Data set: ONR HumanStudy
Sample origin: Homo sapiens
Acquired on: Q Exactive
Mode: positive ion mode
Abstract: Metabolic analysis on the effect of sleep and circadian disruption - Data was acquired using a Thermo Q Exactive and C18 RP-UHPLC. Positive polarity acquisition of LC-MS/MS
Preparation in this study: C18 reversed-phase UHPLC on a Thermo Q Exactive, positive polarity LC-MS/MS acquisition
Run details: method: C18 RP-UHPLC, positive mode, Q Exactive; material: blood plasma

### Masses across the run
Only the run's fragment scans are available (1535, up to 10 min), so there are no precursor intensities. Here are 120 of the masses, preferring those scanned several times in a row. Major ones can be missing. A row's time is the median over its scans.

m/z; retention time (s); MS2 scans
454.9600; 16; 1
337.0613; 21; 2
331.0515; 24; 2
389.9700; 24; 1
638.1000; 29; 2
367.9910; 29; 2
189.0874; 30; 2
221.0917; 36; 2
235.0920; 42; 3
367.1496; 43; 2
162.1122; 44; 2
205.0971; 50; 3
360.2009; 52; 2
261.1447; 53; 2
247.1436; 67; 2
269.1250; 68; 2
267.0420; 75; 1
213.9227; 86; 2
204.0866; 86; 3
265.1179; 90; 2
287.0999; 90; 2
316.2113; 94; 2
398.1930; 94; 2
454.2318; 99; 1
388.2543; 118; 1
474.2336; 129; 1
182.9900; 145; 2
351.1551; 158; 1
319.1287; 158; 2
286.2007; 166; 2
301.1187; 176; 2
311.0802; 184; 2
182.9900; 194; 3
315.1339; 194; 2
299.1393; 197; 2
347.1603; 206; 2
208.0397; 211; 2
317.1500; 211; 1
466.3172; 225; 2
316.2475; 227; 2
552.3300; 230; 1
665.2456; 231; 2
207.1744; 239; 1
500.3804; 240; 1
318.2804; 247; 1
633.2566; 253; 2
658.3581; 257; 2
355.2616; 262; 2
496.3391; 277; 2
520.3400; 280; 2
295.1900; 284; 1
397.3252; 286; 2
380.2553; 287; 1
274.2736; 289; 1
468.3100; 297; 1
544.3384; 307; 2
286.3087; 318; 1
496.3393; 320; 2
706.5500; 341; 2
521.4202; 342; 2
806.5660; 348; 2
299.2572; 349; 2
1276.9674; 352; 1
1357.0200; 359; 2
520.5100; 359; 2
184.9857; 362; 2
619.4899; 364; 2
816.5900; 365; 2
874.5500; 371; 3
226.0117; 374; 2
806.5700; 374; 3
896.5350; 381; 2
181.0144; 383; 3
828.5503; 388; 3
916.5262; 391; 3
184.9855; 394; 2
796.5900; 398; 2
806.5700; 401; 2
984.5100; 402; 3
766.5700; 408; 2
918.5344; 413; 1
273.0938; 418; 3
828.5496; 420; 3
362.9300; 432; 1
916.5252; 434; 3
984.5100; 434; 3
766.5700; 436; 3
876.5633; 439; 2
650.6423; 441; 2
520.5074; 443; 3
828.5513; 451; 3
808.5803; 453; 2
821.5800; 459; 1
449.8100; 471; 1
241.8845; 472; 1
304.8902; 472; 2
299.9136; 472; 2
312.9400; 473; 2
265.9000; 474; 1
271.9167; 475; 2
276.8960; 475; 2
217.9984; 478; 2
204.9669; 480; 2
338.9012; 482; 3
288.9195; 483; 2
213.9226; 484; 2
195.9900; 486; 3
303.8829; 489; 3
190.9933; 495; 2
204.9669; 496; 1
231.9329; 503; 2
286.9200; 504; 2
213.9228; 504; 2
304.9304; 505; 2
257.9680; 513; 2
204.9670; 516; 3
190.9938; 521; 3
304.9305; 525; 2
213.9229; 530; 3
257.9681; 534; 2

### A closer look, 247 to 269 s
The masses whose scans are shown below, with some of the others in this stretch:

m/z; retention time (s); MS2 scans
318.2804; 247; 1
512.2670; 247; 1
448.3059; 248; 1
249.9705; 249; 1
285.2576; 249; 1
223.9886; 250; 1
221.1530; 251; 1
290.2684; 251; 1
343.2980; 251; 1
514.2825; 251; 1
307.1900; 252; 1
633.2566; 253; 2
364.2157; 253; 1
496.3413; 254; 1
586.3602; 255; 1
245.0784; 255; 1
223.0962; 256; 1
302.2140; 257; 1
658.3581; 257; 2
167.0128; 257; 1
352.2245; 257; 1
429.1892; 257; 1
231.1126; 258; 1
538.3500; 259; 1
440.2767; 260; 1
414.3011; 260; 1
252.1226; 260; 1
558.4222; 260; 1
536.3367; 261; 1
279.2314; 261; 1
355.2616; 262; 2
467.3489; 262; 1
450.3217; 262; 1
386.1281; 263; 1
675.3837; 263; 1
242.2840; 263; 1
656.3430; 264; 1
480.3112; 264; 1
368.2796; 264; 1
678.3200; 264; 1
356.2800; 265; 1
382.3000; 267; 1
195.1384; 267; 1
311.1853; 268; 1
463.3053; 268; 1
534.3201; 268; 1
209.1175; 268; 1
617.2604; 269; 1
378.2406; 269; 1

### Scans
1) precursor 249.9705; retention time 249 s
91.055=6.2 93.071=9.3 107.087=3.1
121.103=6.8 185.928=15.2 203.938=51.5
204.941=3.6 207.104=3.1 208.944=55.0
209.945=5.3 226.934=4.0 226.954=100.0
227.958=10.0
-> No formula scored well. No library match.

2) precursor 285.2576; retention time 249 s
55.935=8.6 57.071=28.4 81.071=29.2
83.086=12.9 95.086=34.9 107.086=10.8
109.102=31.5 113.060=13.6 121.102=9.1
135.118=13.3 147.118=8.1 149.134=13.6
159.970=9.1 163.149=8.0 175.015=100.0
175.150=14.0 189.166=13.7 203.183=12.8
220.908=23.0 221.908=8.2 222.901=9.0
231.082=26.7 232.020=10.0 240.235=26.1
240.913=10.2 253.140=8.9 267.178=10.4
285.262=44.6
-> Best ion formula, uncertain: C21H33+. This scan alone may not settle the call. Much of the strong signal is not assigned to this ion.

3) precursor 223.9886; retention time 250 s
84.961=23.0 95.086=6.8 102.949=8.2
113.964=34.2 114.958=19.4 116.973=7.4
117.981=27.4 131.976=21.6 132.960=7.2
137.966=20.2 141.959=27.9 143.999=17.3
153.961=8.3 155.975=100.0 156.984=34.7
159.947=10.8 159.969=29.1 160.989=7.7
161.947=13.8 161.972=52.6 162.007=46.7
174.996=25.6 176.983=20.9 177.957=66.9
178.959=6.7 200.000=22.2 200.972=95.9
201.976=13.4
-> Reads as inorganic or metal-containing ion. This scan alone may not settle the call.

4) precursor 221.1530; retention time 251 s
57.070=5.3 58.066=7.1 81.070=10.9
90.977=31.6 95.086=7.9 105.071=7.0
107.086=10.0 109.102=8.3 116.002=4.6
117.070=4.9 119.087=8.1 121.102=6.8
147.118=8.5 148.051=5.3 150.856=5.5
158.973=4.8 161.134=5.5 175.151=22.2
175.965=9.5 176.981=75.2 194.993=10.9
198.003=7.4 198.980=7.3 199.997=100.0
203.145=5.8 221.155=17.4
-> The ion is C14H21O2+. Much of the strong signal is not assigned to this ion.

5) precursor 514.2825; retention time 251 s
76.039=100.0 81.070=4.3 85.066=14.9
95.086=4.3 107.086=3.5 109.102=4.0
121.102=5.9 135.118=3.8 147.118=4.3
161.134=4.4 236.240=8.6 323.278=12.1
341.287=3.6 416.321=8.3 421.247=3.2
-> [M+H]+ of C26H43NO7S: Sulfoglycolithocholic acid, CC(CCC(=O)NCC(=O)O)C1CCC2C3CCC4CC(OS(=O)(=O)O)CCC4(C)C3CCC12C.
Peak formulas, by exact mass: 323.278 C21H39S+ | 121.102 C9H13+ | 95.086 C7H11+ | 85.066 C5H9O+ | 81.070 C6H9+ | 76.039 C2H6NO2+
Structure candidates for C26H43NO7S [M+H]+, most likely first: Sulfoglycolithocholic acid, CC(CCC(=O)NCC(=O)O)C1CCC2C3CCC4CC(OS(=O)(=O)O)CCC4(C)C3CCC12C, p=92% | none of these, p=8%

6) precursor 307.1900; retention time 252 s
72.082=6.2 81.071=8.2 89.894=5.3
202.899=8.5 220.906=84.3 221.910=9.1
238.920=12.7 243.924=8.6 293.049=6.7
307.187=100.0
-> By mass alone: 81.071 C6H9+, 72.082 C4H10N+. No formula scored well. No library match.

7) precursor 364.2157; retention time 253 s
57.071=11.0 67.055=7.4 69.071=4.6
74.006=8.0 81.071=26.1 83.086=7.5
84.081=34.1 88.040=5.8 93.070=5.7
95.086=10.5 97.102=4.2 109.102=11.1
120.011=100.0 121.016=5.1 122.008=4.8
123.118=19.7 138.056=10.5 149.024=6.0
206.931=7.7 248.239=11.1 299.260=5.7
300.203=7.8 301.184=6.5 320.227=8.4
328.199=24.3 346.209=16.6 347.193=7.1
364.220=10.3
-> By mass alone: 138.056 C7H8NO2+, 109.102 C8H13+, 95.086 C7H11+, 93.070 C7H9+, 88.040 C3H6NO2+, 84.081 C5H10N+, 83.086 C6H11+, 81.071 C6H9+, 67.055 C5H7+, 57.071 C4H9+. Often a marker: 84.081 (lysine or pipecolate immonium); isomers are possible. Ranked ion formulas (unconfirmed): C17H34NO5S+ 0.25. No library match.

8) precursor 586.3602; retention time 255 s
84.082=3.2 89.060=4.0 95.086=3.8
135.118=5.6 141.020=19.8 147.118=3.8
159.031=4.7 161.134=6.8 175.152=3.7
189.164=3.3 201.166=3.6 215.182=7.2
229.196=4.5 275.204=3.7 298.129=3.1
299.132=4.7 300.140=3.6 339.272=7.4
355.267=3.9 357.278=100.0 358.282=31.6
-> [M+NH4]+ of C30H48O10; a weak lead is chenodeoxycholoyl-24-O-(beta-glucuronate), CC(CCC(=O)OC1OC(C(=O)O)C(O)C(O)C1O)C1CCC2C3C(O)CC4CC(O)CCC4(C)C3CCC12C or something close to it. Class: Steroids and steroid derivatives.
Peak formulas, by exact mass: 357.278 C24H37O2+ | 299.132 C11H23O9+ | 229.196 C17H25+ | 135.118 C10H15+ | 89.060 C4H9O2+
Structure candidates for C30H48O10 [M+NH4]+, most likely first: chenodeoxycholoyl-24-O-(beta-glucuronate), CC(CCC(=O)OC1OC(C(=O)O)C(O)C(O)C1O)C1CCC2C3C(O)CC4CC(O)CCC4(C)C3CCC12C, p=24% | hyodeoxycholate 6-O-(beta-glucuronate), CC(CCC(=O)O)C1CCC2C3CC(OC4OC(C(=O)O)C(O)C(O)C4O)C4CC(O)CCC4(C)C3CCC12C, p=9% | CC(CCC(=O)O)C1CCC2C3C(O)CC4CC(OC5OC(C(=O)O)C(O)C(O)C5O)CCC4(C)C3CCC12C, p=7% | deoxycholic acid 3-glucuronide, CC(CCC(=O)O)C1CCC2C3CCC4CC(OC5OC(C(=O)O)C(O)C(O)C5O)CCC4(C)C3CC(O)C12C, p=5% | deoxycholoyl-24-O-(beta-glucuronate), CC(CCC(=O)OC1OC(C(=O)O)C(O)C(O)C1O)C1CCC2C3CCC4CC(O)CCC4(C)C3CC(O)C12C, p=4% | none of these, p=51%

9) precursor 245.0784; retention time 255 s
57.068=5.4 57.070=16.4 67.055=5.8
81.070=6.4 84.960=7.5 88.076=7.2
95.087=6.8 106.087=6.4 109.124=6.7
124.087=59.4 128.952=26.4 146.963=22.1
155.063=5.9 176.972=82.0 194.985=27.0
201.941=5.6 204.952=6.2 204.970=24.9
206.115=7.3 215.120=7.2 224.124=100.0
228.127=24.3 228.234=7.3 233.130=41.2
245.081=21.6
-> The ion is C12H14NaO4+. This ion alone may not settle the call. Much of the strong signal is not assigned to this ion.

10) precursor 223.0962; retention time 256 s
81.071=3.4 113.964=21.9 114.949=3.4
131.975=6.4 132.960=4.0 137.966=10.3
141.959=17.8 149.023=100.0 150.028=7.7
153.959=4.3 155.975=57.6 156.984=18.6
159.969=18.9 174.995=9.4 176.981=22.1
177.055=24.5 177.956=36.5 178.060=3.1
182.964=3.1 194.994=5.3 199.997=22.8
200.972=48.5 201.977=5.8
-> [M+H]+ of C12H14O4: Diethyl phthalate, CCOC(=O)c1ccccc1C(=O)OCC. Much of the strong signal is not assigned to this ion.

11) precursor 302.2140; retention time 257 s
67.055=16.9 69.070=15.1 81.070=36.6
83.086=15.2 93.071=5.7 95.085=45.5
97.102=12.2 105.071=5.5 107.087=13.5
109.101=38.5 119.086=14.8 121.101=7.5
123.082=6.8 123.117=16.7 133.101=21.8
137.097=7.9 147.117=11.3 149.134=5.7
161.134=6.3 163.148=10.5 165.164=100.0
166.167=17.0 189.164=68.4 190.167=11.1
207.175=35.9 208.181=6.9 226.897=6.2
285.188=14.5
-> Best ion formula, uncertain: C16H32NO2S+.
Peak formulas, by exact mass: 285.188 C16H29O2S+ | 207.175 C14H23O+ | 189.164 C14H21+ | 165.164 C12H21+ | 163.148 C12H19+ | 147.117 C11H15+ | 137.097 C9H13O+ | 133.101 C10H13+ | 123.117 C9H15+ | 123.082 C8H11O+ | 121.101 C9H13+ | 119.086 C9H11+ | 109.101 C8H13+ | 107.087 C8H11+ | 105.071 C8H9+ | 97.102 C7H13+ | 95.085 C7H11+ | 93.071 C7H9+ | 83.086 C6H11+ | 81.070 C6H9+ | 69.070 C5H9+ | 67.055 C5H7+

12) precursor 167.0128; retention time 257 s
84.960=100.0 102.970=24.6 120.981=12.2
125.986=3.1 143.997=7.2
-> Reads as inorganic or metal-containing ion.

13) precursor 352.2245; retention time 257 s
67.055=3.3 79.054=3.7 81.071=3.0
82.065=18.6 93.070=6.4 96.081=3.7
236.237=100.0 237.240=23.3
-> The ion is C16H35NO5P+.

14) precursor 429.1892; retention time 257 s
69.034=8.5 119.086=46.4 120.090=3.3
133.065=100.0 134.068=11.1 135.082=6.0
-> Best ion formula, uncertain: C24H29O7+.
Peak formulas, by exact mass: 133.065 C9H9O+ | 119.086 C9H11+ | 69.034 C4H5O+

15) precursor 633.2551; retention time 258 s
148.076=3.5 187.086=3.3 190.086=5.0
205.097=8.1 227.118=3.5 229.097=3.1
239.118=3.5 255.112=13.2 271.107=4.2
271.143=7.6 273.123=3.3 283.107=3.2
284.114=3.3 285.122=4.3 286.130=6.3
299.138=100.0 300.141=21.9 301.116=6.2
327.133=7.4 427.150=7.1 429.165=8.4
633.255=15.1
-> Best ion formula, uncertain: C33H37N4O9+.
Peak formulas, by exact mass: 633.255 C33H37N4O9+ (precursor) | 429.165 C22H25N2O7+ | 427.150 C22H23N2O7+ | 327.133 C18H19N2O4+ | 299.138 C17H19N2O3+ | 286.130 C13H20NO6+ | 285.122 C16H17N2O3+ | 271.143 C16H19N2O2+ | 271.107 C15H15N2O3+ | 255.112 C15H15N2O2+ | 205.097 C11H13N2O2+ | 190.086 C11H12NO2+

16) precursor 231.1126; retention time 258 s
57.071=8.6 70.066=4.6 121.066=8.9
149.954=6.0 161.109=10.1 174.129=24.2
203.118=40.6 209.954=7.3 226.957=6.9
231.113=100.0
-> The ion is C13H15N2O2+.
Peak formulas, by exact mass: 231.113 C13H15N2O2+ (precursor) | 203.118 C12H15N2O+ | 121.066 C8H9O+ | 70.066 C4H8N+ | 57.071 C4H9+
Structure candidates for C13H14N2O2 [M+H]+, most likely first: CC1=NC(=Cc2ccc(N(C)C)cc2)C(=O)O1, p=16% | O=C1C(=Cc2ccco2)CCC1=C1NCCN1, p=7% | none of these, p=77%

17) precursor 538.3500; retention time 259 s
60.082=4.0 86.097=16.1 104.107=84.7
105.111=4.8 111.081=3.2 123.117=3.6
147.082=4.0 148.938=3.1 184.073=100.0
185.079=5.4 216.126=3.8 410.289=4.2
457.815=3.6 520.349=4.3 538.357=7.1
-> Probably LPC 18:1;O, C26H52NO8P, as [M+H]+.
Peak formulas, by exact mass: 410.289 C23H40NO5+ | 184.073 C5H15NO4P+ | 104.107 C5H14NO+ | 86.097 C5H12N+ | 60.082 C3H10N+

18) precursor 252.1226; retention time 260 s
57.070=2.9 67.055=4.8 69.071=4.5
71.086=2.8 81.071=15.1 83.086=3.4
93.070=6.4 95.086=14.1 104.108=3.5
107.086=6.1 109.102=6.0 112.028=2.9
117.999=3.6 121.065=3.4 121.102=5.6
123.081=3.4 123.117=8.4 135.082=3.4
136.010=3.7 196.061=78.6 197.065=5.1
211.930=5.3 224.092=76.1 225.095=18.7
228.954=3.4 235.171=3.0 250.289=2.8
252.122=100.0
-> C13H18NO4+; most likely C13H17NO4 as [M+H]+. No structure assigned.
Peak formulas, by exact mass: 252.122 C13H18NO4+ (precursor) | 224.092 C11H14NO4+ | 196.061 C9H10NO4+ | 123.117 C9H15+ | 123.081 C8H11O+ | 121.102 C9H13+ | 121.065 C8H9O+ | 109.102 C8H13+ | 107.086 C8H11+ | 104.108 C5H14NO+ | 95.086 C7H11+ | 93.070 C7H9+ | 83.086 C6H11+ | 81.071 C6H9+ | 69.071 C5H9+ | 67.055 C5H7+
Structure candidates for C13H17NO4 [M+H]+, most likely first: CCOC(=O)c1cc(C(=O)OCC)c(C)nc1C, p=48% | diethyl 2-ethylpyridine-3,5-dicarboxylate, CCOC(=O)c1cnc(CC)c(C(=O)OCC)c1, p=7% | none of these, p=45%

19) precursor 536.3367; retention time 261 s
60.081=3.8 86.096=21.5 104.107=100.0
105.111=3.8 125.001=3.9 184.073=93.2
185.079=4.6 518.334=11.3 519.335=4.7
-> A weak lead: LPC 18:2;O, C26H50NO8P, [M+H]+.
Peak formulas, by exact mass: 184.073 C5H15NO4P+ | 104.107 C5H14NO+ | 86.096 C5H12N+

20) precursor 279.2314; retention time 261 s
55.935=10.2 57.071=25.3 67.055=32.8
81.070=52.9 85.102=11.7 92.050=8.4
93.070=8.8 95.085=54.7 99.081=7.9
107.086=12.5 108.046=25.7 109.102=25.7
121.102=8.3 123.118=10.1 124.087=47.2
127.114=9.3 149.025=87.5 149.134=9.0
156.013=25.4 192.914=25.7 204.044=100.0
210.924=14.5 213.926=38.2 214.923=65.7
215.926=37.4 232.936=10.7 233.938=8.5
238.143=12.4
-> Best ion formula, uncertain: C18H31O2+. Much of the strong signal is not assigned to this ion.

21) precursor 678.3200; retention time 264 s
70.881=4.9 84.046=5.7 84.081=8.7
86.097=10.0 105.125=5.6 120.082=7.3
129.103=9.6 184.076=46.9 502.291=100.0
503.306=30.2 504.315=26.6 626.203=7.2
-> Losses from the precursor: C6H8O6 to 502.291. By mass alone: 129.103 C6H13N2O+, 86.097 C5H12N+, 84.081 C5H10N+, 84.046 C4H6NO+. No formula scored well. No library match.

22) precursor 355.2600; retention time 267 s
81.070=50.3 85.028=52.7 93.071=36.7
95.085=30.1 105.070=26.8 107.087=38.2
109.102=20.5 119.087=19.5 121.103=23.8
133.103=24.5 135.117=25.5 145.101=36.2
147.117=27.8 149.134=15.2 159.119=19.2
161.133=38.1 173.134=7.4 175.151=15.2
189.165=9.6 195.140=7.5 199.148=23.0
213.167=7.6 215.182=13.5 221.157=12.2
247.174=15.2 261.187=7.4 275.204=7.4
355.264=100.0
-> The ion is C24H35O2+. Class: Steroids and steroid derivatives.
Peak formulas, by exact mass: 355.264 C24H35O2+ (precursor) | 199.148 C15H19+ | 189.165 C14H21+ | 161.133 C12H17+ | 147.117 C11H15+ | 145.101 C11H13+ | 135.117 C10H15+ | 109.102 C8H13+ | 107.087 C8H11+ | 105.070 C8H9+ | 95.085 C7H11+ | 93.071 C7H9+ | 85.028 C4H5O2+ | 81.070 C6H9+
Structure candidates for C24H38O4 [M+H-2H2O]+, most likely first: CC(CCC(=O)O)=C1CCC2C3C(O)CC4CC(O)CCC4(C)C3CCC12C, p=7% | CC(C=CC(=O)O)C1CCC2C3CC(O)C4CC(O)CCC4(C)C3CCC12C (in silico), p=3% | none of these, p=90%

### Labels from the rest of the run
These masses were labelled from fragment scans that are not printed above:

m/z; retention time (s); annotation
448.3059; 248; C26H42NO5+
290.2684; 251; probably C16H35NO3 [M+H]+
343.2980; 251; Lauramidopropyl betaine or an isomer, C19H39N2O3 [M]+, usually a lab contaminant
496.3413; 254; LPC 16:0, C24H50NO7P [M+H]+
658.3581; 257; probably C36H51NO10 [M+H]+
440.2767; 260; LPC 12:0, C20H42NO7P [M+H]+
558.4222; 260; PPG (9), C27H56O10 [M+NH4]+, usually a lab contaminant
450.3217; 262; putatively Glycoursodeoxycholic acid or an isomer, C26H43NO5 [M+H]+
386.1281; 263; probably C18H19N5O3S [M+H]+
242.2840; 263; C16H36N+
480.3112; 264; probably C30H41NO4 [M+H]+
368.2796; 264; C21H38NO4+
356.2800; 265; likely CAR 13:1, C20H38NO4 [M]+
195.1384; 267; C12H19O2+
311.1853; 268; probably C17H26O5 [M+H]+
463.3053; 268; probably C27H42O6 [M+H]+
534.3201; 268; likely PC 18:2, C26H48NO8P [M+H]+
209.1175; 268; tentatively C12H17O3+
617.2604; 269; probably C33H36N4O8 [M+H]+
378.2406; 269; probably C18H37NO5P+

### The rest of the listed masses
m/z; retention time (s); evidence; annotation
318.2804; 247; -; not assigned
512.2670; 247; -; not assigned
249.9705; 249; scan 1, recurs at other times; not assigned (perhaps background, or a peak's tail)
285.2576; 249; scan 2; tentatively C21H33+ (the spectrum may be mixed)
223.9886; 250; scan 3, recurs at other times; probably an inorganic or metal-containing ion (perhaps background, or a peak's tail)
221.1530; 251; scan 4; probably C14H21O2+ (the spectrum may be mixed)
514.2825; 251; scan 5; Sulfoglycolithocholic acid, C26H43NO7S [M+H]+
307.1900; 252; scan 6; not assigned
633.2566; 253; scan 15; tentatively C33H37N4O9+
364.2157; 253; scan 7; not assigned
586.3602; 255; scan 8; tentatively chenodeoxycholoyl-24-O-(beta-glucuronate) or an isomer, C30H48O10 [M+NH4]+
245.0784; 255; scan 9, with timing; probably [M+Na]+ of the molecule that gives 223.0962 (likely Diethyl phthalate), usually a lab contaminant
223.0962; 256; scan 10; likely Diethyl phthalate, C12H14O4 [M+H]+ (the spectrum may be mixed), usually a lab contaminant
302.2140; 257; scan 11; tentatively C16H32NO2S+
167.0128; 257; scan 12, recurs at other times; probably an inorganic or metal-containing ion (perhaps background, or a peak's tail)
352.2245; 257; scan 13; probably C16H35NO5P+
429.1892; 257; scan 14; tentatively C24H29O7+
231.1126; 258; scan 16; C13H15N2O2+
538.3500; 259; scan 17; likely LPC 18:1;O, C26H52NO8P [M+H]+
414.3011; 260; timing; probably [M+H-2H2O]+ of the molecule that gives 450.3217 (putatively Glycoursodeoxycholic acid or an isomer)
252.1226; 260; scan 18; probably C13H17NO4 [M+H]+
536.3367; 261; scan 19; tentatively LPC 18:2;O, C26H50NO8P [M+H]+
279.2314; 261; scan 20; tentatively C18H31O2+ (the spectrum may be mixed)
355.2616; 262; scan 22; C24H35O2+
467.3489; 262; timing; probably [M+NH4]+ of the molecule that gives 450.3217 (putatively Glycoursodeoxycholic acid or an isomer)
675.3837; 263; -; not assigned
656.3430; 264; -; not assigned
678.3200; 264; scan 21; not assigned
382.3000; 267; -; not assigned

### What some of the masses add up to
- At 256 s, 2 masses probably come from one molecule, likely Diethyl phthalate (C12H14O4), usually a lab contaminant: 223.0962 [M+H]+ and 245.0784 [M+Na]+.
- At 262 s, 3 masses probably come from one molecule, putatively Glycoursodeoxycholic acid or an isomer (C26H43NO5): 450.3217 [M+H]+, 467.3489 [M+NH4]+ and 414.3011 [M+H-2H2O]+.